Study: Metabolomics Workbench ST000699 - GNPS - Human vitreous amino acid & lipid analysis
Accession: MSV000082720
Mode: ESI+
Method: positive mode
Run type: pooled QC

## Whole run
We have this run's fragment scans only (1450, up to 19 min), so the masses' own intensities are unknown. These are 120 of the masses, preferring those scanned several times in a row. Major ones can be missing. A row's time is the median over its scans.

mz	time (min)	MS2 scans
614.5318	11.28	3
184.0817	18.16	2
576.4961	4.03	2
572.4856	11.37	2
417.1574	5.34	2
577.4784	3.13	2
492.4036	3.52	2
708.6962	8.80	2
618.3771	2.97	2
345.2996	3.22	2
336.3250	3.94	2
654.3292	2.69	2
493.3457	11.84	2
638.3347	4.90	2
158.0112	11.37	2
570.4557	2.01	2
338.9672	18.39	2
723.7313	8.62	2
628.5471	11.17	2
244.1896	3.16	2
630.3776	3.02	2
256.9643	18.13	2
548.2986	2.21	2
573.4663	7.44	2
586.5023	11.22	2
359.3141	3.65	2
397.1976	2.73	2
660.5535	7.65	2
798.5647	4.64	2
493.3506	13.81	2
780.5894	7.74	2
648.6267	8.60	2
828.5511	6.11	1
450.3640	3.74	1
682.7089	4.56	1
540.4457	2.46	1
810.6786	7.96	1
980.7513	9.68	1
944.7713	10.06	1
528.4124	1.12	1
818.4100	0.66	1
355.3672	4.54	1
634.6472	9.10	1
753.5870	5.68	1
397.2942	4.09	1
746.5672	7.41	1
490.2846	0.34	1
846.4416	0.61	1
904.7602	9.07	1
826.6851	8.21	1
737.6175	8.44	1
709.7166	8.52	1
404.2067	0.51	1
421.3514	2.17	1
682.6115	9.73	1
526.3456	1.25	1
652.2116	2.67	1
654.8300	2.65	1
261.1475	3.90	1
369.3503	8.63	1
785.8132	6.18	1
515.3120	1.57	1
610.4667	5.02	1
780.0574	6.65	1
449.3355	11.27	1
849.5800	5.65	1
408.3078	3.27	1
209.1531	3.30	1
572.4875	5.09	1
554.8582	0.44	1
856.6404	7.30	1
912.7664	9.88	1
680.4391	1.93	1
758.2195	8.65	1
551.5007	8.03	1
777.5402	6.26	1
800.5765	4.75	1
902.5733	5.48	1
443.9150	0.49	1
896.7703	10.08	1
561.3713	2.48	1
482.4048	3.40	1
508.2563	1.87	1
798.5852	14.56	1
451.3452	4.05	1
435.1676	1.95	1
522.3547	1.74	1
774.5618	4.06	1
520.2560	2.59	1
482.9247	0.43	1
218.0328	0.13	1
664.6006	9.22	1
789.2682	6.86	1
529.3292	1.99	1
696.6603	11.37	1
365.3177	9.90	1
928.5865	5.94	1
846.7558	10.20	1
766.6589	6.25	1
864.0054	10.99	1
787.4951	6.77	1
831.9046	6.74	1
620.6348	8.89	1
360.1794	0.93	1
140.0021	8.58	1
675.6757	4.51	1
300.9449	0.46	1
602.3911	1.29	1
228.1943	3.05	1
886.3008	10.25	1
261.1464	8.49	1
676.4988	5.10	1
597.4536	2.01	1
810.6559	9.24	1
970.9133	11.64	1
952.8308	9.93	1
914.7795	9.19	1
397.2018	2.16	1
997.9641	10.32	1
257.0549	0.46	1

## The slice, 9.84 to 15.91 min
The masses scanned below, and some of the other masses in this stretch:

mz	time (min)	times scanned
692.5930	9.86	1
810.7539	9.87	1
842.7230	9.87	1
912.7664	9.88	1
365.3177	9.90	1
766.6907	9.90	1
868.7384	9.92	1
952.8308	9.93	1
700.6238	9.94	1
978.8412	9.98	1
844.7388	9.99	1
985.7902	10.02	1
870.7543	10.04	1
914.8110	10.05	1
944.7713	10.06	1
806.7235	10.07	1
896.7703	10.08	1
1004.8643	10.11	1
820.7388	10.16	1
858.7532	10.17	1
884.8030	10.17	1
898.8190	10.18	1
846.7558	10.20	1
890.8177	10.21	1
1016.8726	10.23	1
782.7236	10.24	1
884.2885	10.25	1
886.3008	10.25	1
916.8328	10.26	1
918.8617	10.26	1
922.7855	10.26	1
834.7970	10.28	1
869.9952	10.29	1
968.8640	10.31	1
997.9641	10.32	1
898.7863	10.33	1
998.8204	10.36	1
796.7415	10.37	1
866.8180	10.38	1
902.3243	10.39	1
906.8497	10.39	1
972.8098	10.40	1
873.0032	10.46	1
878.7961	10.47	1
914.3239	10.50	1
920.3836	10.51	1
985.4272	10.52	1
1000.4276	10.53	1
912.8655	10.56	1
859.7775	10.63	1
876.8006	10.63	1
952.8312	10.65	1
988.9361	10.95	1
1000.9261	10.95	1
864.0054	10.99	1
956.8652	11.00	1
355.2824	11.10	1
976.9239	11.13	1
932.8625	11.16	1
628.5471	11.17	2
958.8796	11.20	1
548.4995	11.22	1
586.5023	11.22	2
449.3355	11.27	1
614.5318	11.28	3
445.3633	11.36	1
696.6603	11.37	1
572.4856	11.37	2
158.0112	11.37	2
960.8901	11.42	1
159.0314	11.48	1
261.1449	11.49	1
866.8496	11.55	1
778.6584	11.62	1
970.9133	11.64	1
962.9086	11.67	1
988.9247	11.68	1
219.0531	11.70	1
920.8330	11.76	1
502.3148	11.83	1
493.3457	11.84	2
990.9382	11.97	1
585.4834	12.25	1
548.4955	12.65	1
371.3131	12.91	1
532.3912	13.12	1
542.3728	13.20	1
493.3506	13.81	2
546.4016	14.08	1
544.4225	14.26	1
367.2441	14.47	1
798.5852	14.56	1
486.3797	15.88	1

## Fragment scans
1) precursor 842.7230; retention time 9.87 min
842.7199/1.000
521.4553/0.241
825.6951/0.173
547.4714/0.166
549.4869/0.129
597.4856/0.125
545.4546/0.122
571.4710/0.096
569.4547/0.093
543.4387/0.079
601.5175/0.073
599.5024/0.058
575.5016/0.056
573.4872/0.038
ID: Lipid: TG 50:5 (C53H92O6, [M+NH4]+).
Peak assignments: 521.4553: C33H61O4+; 543.4387: C35H59O4+; 545.4546: C35H61O4+; 547.4714: C35H63O4+; 549.4869: C35H65O4+; 569.4547: C37H61O4+; 571.4710: C37H63O4+; 573.4872: C37H65O4+; 575.5016: C37H67O4+; 597.4856: C39H65O4+; 599.5024: C39H67O4+; 601.5175: C39H69O4+; 825.6951: C53H93O6+; 842.7199: C53H96NO6+ precursor

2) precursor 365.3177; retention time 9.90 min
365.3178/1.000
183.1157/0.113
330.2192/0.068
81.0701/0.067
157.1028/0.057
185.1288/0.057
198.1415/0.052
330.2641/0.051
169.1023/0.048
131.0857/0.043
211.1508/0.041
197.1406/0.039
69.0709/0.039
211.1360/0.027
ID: Tentative composition C27H41+.

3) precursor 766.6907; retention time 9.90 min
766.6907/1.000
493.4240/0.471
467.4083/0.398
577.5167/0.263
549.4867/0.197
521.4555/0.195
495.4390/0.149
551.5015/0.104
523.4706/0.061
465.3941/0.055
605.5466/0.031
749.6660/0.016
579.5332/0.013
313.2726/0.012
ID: Lipid: TG 44:1 (C47H88O6, [M+NH4]+). Sum composition; the individual chains are not resolved.
Peak assignments: 465.3941: C29H53O4+; 467.4083: C29H55O4+; 493.4240: C31H57O4+; 495.4390: C31H59O4+; 521.4555: C33H61O4+; 523.4706: C33H63O4+; 549.4867: C35H65O4+; 551.5015: C35H67O4+; 577.5167: C37H69O4+; 605.5466: C39H73O4+; 766.6907: C47H92NO6+ precursor

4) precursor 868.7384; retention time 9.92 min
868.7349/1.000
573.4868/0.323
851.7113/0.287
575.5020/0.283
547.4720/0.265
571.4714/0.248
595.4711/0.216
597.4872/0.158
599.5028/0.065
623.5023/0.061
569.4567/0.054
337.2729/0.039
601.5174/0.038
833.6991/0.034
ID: Level 3: TG 52:6 | C55H94O6 | [M+NH4]+.
Peak assignments: 337.2729: C21H37O3+; 547.4720: C35H63O4+; 569.4567: C37H61O4+; 571.4714: C37H63O4+; 573.4868: C37H65O4+; 575.5020: C37H67O4+; 595.4711: C39H63O4+; 597.4872: C39H65O4+; 599.5028: C39H67O4+; 601.5174: C39H69O4+; 623.5023: C41H67O4+; 833.6991: C55H93O5+; 851.7113: C55H95O6+; 868.7349: C55H98NO6+ precursor

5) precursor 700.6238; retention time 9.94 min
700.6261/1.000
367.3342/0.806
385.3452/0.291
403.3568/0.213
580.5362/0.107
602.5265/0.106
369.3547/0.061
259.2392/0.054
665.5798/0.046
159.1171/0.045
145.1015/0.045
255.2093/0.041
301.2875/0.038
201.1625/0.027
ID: Tentative composition C45H82NO4+.
Ranked candidates for C45H78O4 [M+NH4]+: CCCCCCCCC1OC1CCCCCCCC(=O)OC1CCC2(C)C3CCC4(C)C(C(C)CCCC(C)C)CCC4C3CC3OC32C1 (0.13); CCCCCCC(O)CC=CCCCCCCCC(=O)OC1CC(O)CC2=CCC3C4CCC(C(C)CCCC(C)C)C4(C)CCC3C21C (0.11); CCCCCC=CCC=CCCCCCCCC(=O)OC1CCC2(C)C3CCC4(C)C(C(C)CCCC(C)C)CCC4C3CC(O)C2(O)C1 (in silico) (0.05); CCCCCC=CCC=CCCCCCCCC(=O)OC1CC2C3CCC(C(C)CCCC(C)C)C3(C)CCC2C2(C)CCC(O)CC12O (in silico) (0.03); something else (0.68)
Peak assignments: 145.1015: C11H13+; 159.1171: C12H15+; 255.2093: C19H27+; 301.2875: C22H37+; 367.3342: C27H43+; 385.3452: C27H45O+; 403.3568: C27H47O2+; 602.5265: C42H68NO+; 700.6261: C45H82NO4+ precursor

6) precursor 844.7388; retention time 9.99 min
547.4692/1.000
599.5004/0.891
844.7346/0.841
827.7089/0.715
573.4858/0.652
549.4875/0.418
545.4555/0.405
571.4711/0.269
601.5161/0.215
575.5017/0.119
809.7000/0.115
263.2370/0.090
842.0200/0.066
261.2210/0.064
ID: Lipid: TG 50:4 (C53H94O6, [M+NH4]+). Sum composition; the individual chains are not resolved.
Peak assignments: 261.2210: C18H29O+; 263.2370: C18H31O+; 545.4555: C35H61O4+; 547.4692: C35H63O4+; 549.4875: C35H65O4+; 571.4711: C37H63O4+; 573.4858: C37H65O4+; 575.5017: C37H67O4+; 599.5004: C39H67O4+; 601.5161: C39H69O4+; 809.7000: C53H93O5+; 827.7089: C53H95O6+; 844.7346: C53H98NO6+ precursor

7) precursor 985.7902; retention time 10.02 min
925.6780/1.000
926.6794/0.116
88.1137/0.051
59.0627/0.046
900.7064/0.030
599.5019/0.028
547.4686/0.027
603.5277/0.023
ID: Tentative composition C63H105N2O6+. Another ion of the same compound would help confirm this.

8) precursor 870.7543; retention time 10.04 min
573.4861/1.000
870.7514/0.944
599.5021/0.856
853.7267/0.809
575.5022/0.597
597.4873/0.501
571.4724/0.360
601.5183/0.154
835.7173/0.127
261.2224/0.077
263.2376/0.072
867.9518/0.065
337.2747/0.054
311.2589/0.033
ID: [M+NH4]+ of TG 52:5, C55H96O6 (rule-based lipid annotation).
Peak assignments: 261.2224: C18H29O+; 263.2376: C18H31O+; 337.2747: C21H37O3+; 571.4724: C37H63O4+; 573.4861: C37H65O4+; 575.5022: C37H67O4+; 597.4873: C39H65O4+; 599.5021: C39H67O4+; 601.5183: C39H69O4+; 835.7173: C55H95O5+; 853.7267: C55H97O6+; 870.7514: C55H100NO6+ precursor

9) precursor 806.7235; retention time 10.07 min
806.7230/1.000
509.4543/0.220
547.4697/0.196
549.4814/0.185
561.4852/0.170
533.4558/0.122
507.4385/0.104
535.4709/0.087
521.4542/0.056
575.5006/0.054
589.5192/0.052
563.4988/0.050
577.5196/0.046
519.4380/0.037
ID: Lipid: TG 47:2 (C50H92O6, [M+NH4]+).
Peak assignments: 507.4385: C32H59O4+; 509.4543: C32H61O4+; 519.4380: C33H59O4+; 521.4542: C33H61O4+; 533.4558: C34H61O4+; 535.4709: C34H63O4+; 547.4697: C35H63O4+; 561.4852: C36H65O4+; 563.4988: C36H67O4+; 575.5006: C37H67O4+; 577.5196: C37H69O4+; 589.5192: C38H69O4+; 806.7230: C50H96NO6+ precursor

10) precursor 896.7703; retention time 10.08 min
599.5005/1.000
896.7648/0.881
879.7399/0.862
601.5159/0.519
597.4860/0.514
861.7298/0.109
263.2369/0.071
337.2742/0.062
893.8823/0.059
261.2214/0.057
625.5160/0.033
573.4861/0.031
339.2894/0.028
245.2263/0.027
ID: Level 3: TG 54:6 | C57H98O6 | [M+NH4]+.
Peak assignments: 261.2214: C18H29O+; 263.2369: C18H31O+; 337.2742: C21H37O3+; 597.4860: C39H65O4+; 599.5005: C39H67O4+; 601.5159: C39H69O4+; 861.7298: C57H97O5+; 879.7399: C57H99O6+; 896.7648: C57H102NO6+ precursor

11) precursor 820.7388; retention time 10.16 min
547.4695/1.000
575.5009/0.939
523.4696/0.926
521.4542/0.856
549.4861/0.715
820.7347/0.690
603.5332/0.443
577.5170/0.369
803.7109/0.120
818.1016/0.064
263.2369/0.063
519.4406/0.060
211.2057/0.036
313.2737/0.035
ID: Level 3: TG 48:2 | C51H94O6 | [M+NH4]+.
Peak assignments: 263.2369: C18H31O+; 519.4406: C33H59O4+; 521.4542: C33H61O4+; 523.4696: C33H63O4+; 547.4695: C35H63O4+; 549.4861: C35H65O4+; 575.5009: C37H67O4+; 577.5170: C37H69O4+; 603.5332: C39H71O4+; 803.7109: C51H95O6+; 820.7347: C51H98NO6+ precursor

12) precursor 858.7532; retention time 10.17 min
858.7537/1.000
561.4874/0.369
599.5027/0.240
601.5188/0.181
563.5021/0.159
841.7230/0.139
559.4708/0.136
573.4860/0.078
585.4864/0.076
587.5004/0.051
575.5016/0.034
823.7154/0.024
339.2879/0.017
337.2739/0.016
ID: Level 3: TG 51:4 | C54H96O6 | [M+NH4]+. Only the total of carbons and double bonds is known.
Peak assignments: 337.2739: C21H37O3+; 339.2879: C21H39O3+; 559.4708: C36H63O4+; 561.4874: C36H65O4+; 563.5021: C36H67O4+; 573.4860: C37H65O4+; 575.5016: C37H67O4+; 585.4864: C38H65O4+; 587.5004: C38H67O4+; 599.5027: C39H67O4+; 601.5188: C39H69O4+; 823.7154: C54H95O5+; 841.7230: C54H97O6+; 858.7537: C54H100NO6+ precursor

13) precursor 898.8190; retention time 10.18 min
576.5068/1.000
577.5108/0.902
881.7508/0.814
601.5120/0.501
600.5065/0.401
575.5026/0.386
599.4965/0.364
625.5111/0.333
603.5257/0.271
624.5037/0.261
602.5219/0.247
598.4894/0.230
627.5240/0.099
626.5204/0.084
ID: Tentative composition C58H108NO5+. Another ion of the same compound would help confirm this.
Peak assignments: 575.5026: C37H67O4+

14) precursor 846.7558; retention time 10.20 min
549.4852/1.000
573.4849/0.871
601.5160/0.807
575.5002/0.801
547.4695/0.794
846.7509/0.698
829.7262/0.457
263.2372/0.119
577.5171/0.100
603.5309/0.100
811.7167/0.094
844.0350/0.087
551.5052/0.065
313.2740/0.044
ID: triacylglycerol; TG 50:3; C53H96O6; [M+NH4]+.
Peak assignments: 263.2372: C18H31O+; 313.2740: C19H37O3+; 547.4695: C35H63O4+; 549.4852: C35H65O4+; 551.5052: C35H67O4+; 573.4849: C37H65O4+; 575.5002: C37H67O4+; 577.5171: C37H69O4+; 601.5160: C39H69O4+; 603.5309: C39H71O4+; 811.7167: C53H95O5+; 829.7262: C53H97O6+; 846.7509: C53H100NO6+ precursor

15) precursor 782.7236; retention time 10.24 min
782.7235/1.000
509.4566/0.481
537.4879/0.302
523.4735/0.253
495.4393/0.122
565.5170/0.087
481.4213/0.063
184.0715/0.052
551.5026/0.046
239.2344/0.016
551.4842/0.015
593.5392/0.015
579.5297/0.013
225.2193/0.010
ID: Lipid: TG 45:0 (C48H92O6, [M+NH4]+).
Peak assignments: 481.4213: C30H57O4+; 495.4393: C31H59O4+; 509.4566: C32H61O4+; 523.4735: C33H63O4+; 537.4879: C34H65O4+; 551.5026: C35H67O4+; 565.5170: C36H69O4+; 782.7235: C48H96NO6+ precursor

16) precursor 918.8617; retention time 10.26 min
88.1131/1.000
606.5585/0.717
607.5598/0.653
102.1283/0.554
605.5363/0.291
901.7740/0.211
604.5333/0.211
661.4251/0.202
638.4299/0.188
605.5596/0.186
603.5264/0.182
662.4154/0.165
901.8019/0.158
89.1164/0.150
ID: Low-mass fragments fit 102.1283 C6H16N+, 88.1131 C5H14N+.

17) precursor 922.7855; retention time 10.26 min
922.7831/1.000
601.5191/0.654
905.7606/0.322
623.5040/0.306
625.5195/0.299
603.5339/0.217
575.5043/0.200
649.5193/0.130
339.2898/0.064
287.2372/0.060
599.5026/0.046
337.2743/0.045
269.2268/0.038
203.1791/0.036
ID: triacylglycerol; TG 56:7; C59H100O6; [M+NH4]+.
Peak assignments: 203.1791: C15H23+; 269.2268: C20H29+; 287.2372: C20H31O+; 337.2743: C21H37O3+; 339.2898: C21H39O3+; 575.5043: C37H67O4+; 599.5026: C39H67O4+; 601.5191: C39H69O4+; 603.5339: C39H71O4+; 623.5040: C41H67O4+; 625.5195: C41H69O4+; 649.5193: C43H69O4+; 905.7606: C59H101O6+; 922.7831: C59H104NO6+ precursor

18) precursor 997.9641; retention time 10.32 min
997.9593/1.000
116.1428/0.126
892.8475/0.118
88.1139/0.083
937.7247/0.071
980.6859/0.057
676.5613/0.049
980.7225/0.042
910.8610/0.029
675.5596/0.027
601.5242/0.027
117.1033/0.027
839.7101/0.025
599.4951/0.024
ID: Low-mass fragments fit 117.1033 C5H13N2O+, 116.1428 C7H18N+.

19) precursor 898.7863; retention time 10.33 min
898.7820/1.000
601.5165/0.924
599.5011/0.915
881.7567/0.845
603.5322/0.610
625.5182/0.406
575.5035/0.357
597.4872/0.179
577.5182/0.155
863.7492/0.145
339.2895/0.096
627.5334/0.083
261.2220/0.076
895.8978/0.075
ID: Level 3: TG 54:5 | C57H100O6 | [M+NH4]+.
Peak assignments: 261.2220: C18H29O+; 339.2895: C21H39O3+; 575.5035: C37H67O4+; 577.5182: C37H69O4+; 597.4872: C39H65O4+; 599.5011: C39H67O4+; 601.5165: C39H69O4+; 603.5322: C39H71O4+; 625.5182: C41H69O4+; 627.5334: C41H71O4+; 863.7492: C57H99O5+; 881.7567: C57H101O6+; 898.7820: C57H104NO6+ precursor

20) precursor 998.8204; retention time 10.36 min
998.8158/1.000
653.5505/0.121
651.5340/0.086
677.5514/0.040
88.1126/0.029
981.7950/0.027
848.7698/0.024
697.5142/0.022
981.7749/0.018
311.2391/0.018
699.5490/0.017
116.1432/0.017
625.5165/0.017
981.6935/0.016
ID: Tentative composition C65H108NO6+.
Peak assignments: 311.2391: C22H31O+; 625.5165: C41H69O4+; 651.5340: C43H71O4+; 653.5505: C43H73O4+; 677.5514: C45H73O4+; 697.5142: C47H69O4+; 699.5490: C44H75O6+; 981.7950: C65H105O6+; 998.8158: C65H108NO6+ precursor

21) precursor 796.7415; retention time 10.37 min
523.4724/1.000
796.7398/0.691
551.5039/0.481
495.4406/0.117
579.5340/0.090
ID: Level 3: TG 46:0 | C49H94O6 | [M+NH4]+.
Peak assignments: 495.4406: C31H59O4+; 523.4724: C33H63O4+; 551.5039: C35H67O4+; 579.5340: C37H71O4+; 796.7398: C49H98NO6+ precursor

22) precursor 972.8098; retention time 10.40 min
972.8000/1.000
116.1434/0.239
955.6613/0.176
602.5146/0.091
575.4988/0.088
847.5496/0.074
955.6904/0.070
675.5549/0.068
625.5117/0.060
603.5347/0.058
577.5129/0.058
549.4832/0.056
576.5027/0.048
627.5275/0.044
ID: Low-mass fragments fit 116.1434 C7H18N+.

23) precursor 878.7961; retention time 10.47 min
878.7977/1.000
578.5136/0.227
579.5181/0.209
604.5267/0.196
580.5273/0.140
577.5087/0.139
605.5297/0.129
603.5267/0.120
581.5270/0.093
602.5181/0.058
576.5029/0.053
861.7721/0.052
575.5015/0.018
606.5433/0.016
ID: Losses from the precursor: NH3 to 861.7721. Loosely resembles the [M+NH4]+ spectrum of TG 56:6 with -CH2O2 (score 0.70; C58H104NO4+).

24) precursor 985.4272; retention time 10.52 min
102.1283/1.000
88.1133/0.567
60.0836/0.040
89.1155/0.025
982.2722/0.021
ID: Low-mass fragments fit 102.1283 C6H16N+, 88.1133 C5H14N+.

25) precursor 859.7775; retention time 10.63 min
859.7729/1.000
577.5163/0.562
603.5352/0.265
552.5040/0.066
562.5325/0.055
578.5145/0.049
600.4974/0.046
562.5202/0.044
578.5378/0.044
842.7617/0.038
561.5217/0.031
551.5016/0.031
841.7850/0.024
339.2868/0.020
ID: Tentative composition C55H103O6+. Another ion of the same compound would help confirm this.
Peak assignments: 551.5016: C35H67O4+; 561.5217: C37H69O3+; 577.5163: C37H69O4+; 603.5352: C39H71O4+; 859.7729: C55H103O6+ precursor

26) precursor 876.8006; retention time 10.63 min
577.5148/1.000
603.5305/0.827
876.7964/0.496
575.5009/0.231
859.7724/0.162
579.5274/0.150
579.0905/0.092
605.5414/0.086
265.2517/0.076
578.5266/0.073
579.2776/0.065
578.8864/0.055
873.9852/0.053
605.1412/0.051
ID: Level 3: TG 52:2 | C55H102O6 | [M+NH4]+.
Peak assignments: 265.2517: C18H33O+; 575.5009: C37H67O4+; 577.5148: C37H69O4+; 603.5305: C39H71O4+; 859.7724: C55H103O6+; 876.7964: C55H106NO6+ precursor

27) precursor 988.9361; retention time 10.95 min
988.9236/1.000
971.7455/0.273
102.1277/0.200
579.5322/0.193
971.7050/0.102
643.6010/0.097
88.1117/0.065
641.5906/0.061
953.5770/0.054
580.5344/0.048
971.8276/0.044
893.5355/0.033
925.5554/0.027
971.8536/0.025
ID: Low-mass fragments fit 102.1277 C6H16N+, 88.1117 C5H14N+.

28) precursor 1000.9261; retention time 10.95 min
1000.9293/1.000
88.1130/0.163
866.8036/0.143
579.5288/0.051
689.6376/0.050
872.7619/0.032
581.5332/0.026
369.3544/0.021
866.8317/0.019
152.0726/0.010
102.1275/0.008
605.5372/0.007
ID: Low-mass fragments fit 102.1275 C6H16N+, 88.1130 C5H14N+.

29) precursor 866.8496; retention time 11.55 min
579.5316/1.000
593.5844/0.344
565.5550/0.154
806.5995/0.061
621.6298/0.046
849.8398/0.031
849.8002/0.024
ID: Tentative composition C55H112NO5+. This scan alone may not settle the call.

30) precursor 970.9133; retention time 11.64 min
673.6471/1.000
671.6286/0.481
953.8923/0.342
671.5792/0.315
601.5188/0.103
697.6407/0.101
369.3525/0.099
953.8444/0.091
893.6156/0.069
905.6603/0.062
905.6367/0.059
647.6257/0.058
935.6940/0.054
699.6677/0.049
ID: Tentative composition C63H120NO5+. Another ion of the same compound would help confirm this.
Peak assignments: 369.3525: C27H45+; 601.5188: C39H69O4+; 671.6286: C45H83O3+; 673.6471: C45H85O3+; 699.6677: C47H87O3+; 953.8923: C63H117O5+

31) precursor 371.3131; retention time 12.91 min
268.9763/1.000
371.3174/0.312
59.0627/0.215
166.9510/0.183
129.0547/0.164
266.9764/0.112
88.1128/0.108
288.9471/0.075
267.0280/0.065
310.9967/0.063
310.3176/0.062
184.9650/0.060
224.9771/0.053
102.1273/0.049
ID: Tentative composition C22H43O4+. The call may need more than this one scan. Much of the strong signal is not assigned to this ion.

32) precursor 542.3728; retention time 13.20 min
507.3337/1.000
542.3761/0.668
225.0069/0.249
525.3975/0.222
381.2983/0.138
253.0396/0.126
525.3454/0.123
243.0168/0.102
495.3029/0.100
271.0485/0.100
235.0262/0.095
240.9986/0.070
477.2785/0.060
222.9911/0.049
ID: Losses from the precursor: NH3 to 525.3454, H2O + NH3 to 507.3337.

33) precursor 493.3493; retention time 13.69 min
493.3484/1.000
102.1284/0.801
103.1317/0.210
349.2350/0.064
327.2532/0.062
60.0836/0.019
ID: Ion formula C27H50NaO6+; adduct and structure open.

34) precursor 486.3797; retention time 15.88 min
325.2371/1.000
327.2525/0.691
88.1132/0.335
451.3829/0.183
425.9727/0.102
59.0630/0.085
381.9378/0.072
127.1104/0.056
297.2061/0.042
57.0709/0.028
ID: Low-mass fragments fit 88.1132 C5H14N+. Candidate ion formulas, none certain: C27H52NO6+, score 0.50.

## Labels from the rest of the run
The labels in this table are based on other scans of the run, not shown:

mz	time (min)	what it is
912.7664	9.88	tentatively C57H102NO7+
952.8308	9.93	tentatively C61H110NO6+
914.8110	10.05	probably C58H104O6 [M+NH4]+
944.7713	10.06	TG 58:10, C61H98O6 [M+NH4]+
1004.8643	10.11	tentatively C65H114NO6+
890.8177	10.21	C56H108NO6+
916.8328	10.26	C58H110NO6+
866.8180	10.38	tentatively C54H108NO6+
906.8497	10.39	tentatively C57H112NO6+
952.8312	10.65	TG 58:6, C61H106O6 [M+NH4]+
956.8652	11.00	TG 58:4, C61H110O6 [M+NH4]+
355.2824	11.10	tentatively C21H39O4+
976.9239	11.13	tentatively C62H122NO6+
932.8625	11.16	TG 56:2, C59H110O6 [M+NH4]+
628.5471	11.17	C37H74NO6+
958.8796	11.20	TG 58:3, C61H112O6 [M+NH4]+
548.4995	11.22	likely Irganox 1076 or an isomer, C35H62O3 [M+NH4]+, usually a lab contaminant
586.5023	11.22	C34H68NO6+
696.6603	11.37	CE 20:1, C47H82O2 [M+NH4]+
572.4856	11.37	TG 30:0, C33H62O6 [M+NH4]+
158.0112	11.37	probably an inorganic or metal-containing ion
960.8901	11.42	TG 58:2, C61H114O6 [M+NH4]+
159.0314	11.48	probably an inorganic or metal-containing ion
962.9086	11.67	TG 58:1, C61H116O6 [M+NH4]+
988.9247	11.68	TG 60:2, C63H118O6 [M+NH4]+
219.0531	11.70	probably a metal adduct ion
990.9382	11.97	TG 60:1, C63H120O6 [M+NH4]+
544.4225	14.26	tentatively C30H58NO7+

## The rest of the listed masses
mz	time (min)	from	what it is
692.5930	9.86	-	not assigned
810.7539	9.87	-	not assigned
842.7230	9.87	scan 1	TG 50:5, C53H92O6 [M+NH4]+
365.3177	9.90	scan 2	tentatively C27H41+
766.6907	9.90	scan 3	TG 44:1, C47H88O6 [M+NH4]+
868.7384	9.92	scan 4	TG 52:6, C55H94O6 [M+NH4]+
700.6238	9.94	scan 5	tentatively C45H82NO4+
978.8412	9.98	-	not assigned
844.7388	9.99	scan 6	TG 50:4, C53H94O6 [M+NH4]+
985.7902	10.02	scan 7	tentatively C63H105N2O6+
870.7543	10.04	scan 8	TG 52:5, C55H96O6 [M+NH4]+
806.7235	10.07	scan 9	TG 47:2, C50H92O6 [M+NH4]+
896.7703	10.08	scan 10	TG 54:6, C57H98O6 [M+NH4]+
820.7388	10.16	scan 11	TG 48:2, C51H94O6 [M+NH4]+
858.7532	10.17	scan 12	TG 51:4, C54H96O6 [M+NH4]+
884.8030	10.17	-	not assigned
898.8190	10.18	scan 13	tentatively C58H108NO5+
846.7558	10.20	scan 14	TG 50:3, C53H96O6 [M+NH4]+
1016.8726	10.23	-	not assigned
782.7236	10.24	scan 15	TG 45:0, C48H92O6 [M+NH4]+
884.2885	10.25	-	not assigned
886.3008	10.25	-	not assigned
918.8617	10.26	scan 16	not assigned
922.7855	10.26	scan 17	TG 56:7, C59H100O6 [M+NH4]+
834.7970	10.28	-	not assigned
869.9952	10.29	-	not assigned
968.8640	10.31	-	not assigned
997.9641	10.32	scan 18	not assigned
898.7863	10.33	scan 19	TG 54:5, C57H100O6 [M+NH4]+
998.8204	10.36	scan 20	tentatively C65H108NO6+
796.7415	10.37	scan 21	TG 46:0, C49H94O6 [M+NH4]+
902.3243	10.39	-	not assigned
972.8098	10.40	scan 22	not assigned
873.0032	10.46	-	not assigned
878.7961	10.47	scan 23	not assigned
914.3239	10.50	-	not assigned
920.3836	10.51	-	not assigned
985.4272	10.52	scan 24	not assigned
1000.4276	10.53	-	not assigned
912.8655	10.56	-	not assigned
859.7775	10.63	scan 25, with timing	probably [M+H]+ of the molecule that gives 876.8006 (TG 52:2)
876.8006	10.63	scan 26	TG 52:2, C55H102O6 [M+NH4]+
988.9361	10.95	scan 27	not assigned
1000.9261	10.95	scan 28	not assigned
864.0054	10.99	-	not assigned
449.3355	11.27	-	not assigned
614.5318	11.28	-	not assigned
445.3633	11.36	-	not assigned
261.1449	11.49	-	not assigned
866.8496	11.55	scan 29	tentatively C55H112NO5+
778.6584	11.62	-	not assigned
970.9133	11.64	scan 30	tentatively C63H120NO5+
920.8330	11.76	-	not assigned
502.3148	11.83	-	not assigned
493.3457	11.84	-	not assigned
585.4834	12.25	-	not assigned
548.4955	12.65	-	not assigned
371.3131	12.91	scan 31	tentatively C22H43O4+ (the spectrum may be mixed)
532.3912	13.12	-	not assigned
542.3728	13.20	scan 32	not assigned
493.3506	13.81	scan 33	probably C27H50NaO6+
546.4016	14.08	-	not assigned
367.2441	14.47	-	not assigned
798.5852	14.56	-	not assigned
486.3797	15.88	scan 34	not assigned

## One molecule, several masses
- At 10.63 min, 2 masses probably come from one molecule, TG 52:2 (C55H102O6): 876.8006 [M+NH4]+ and 859.7775 [M+H]+.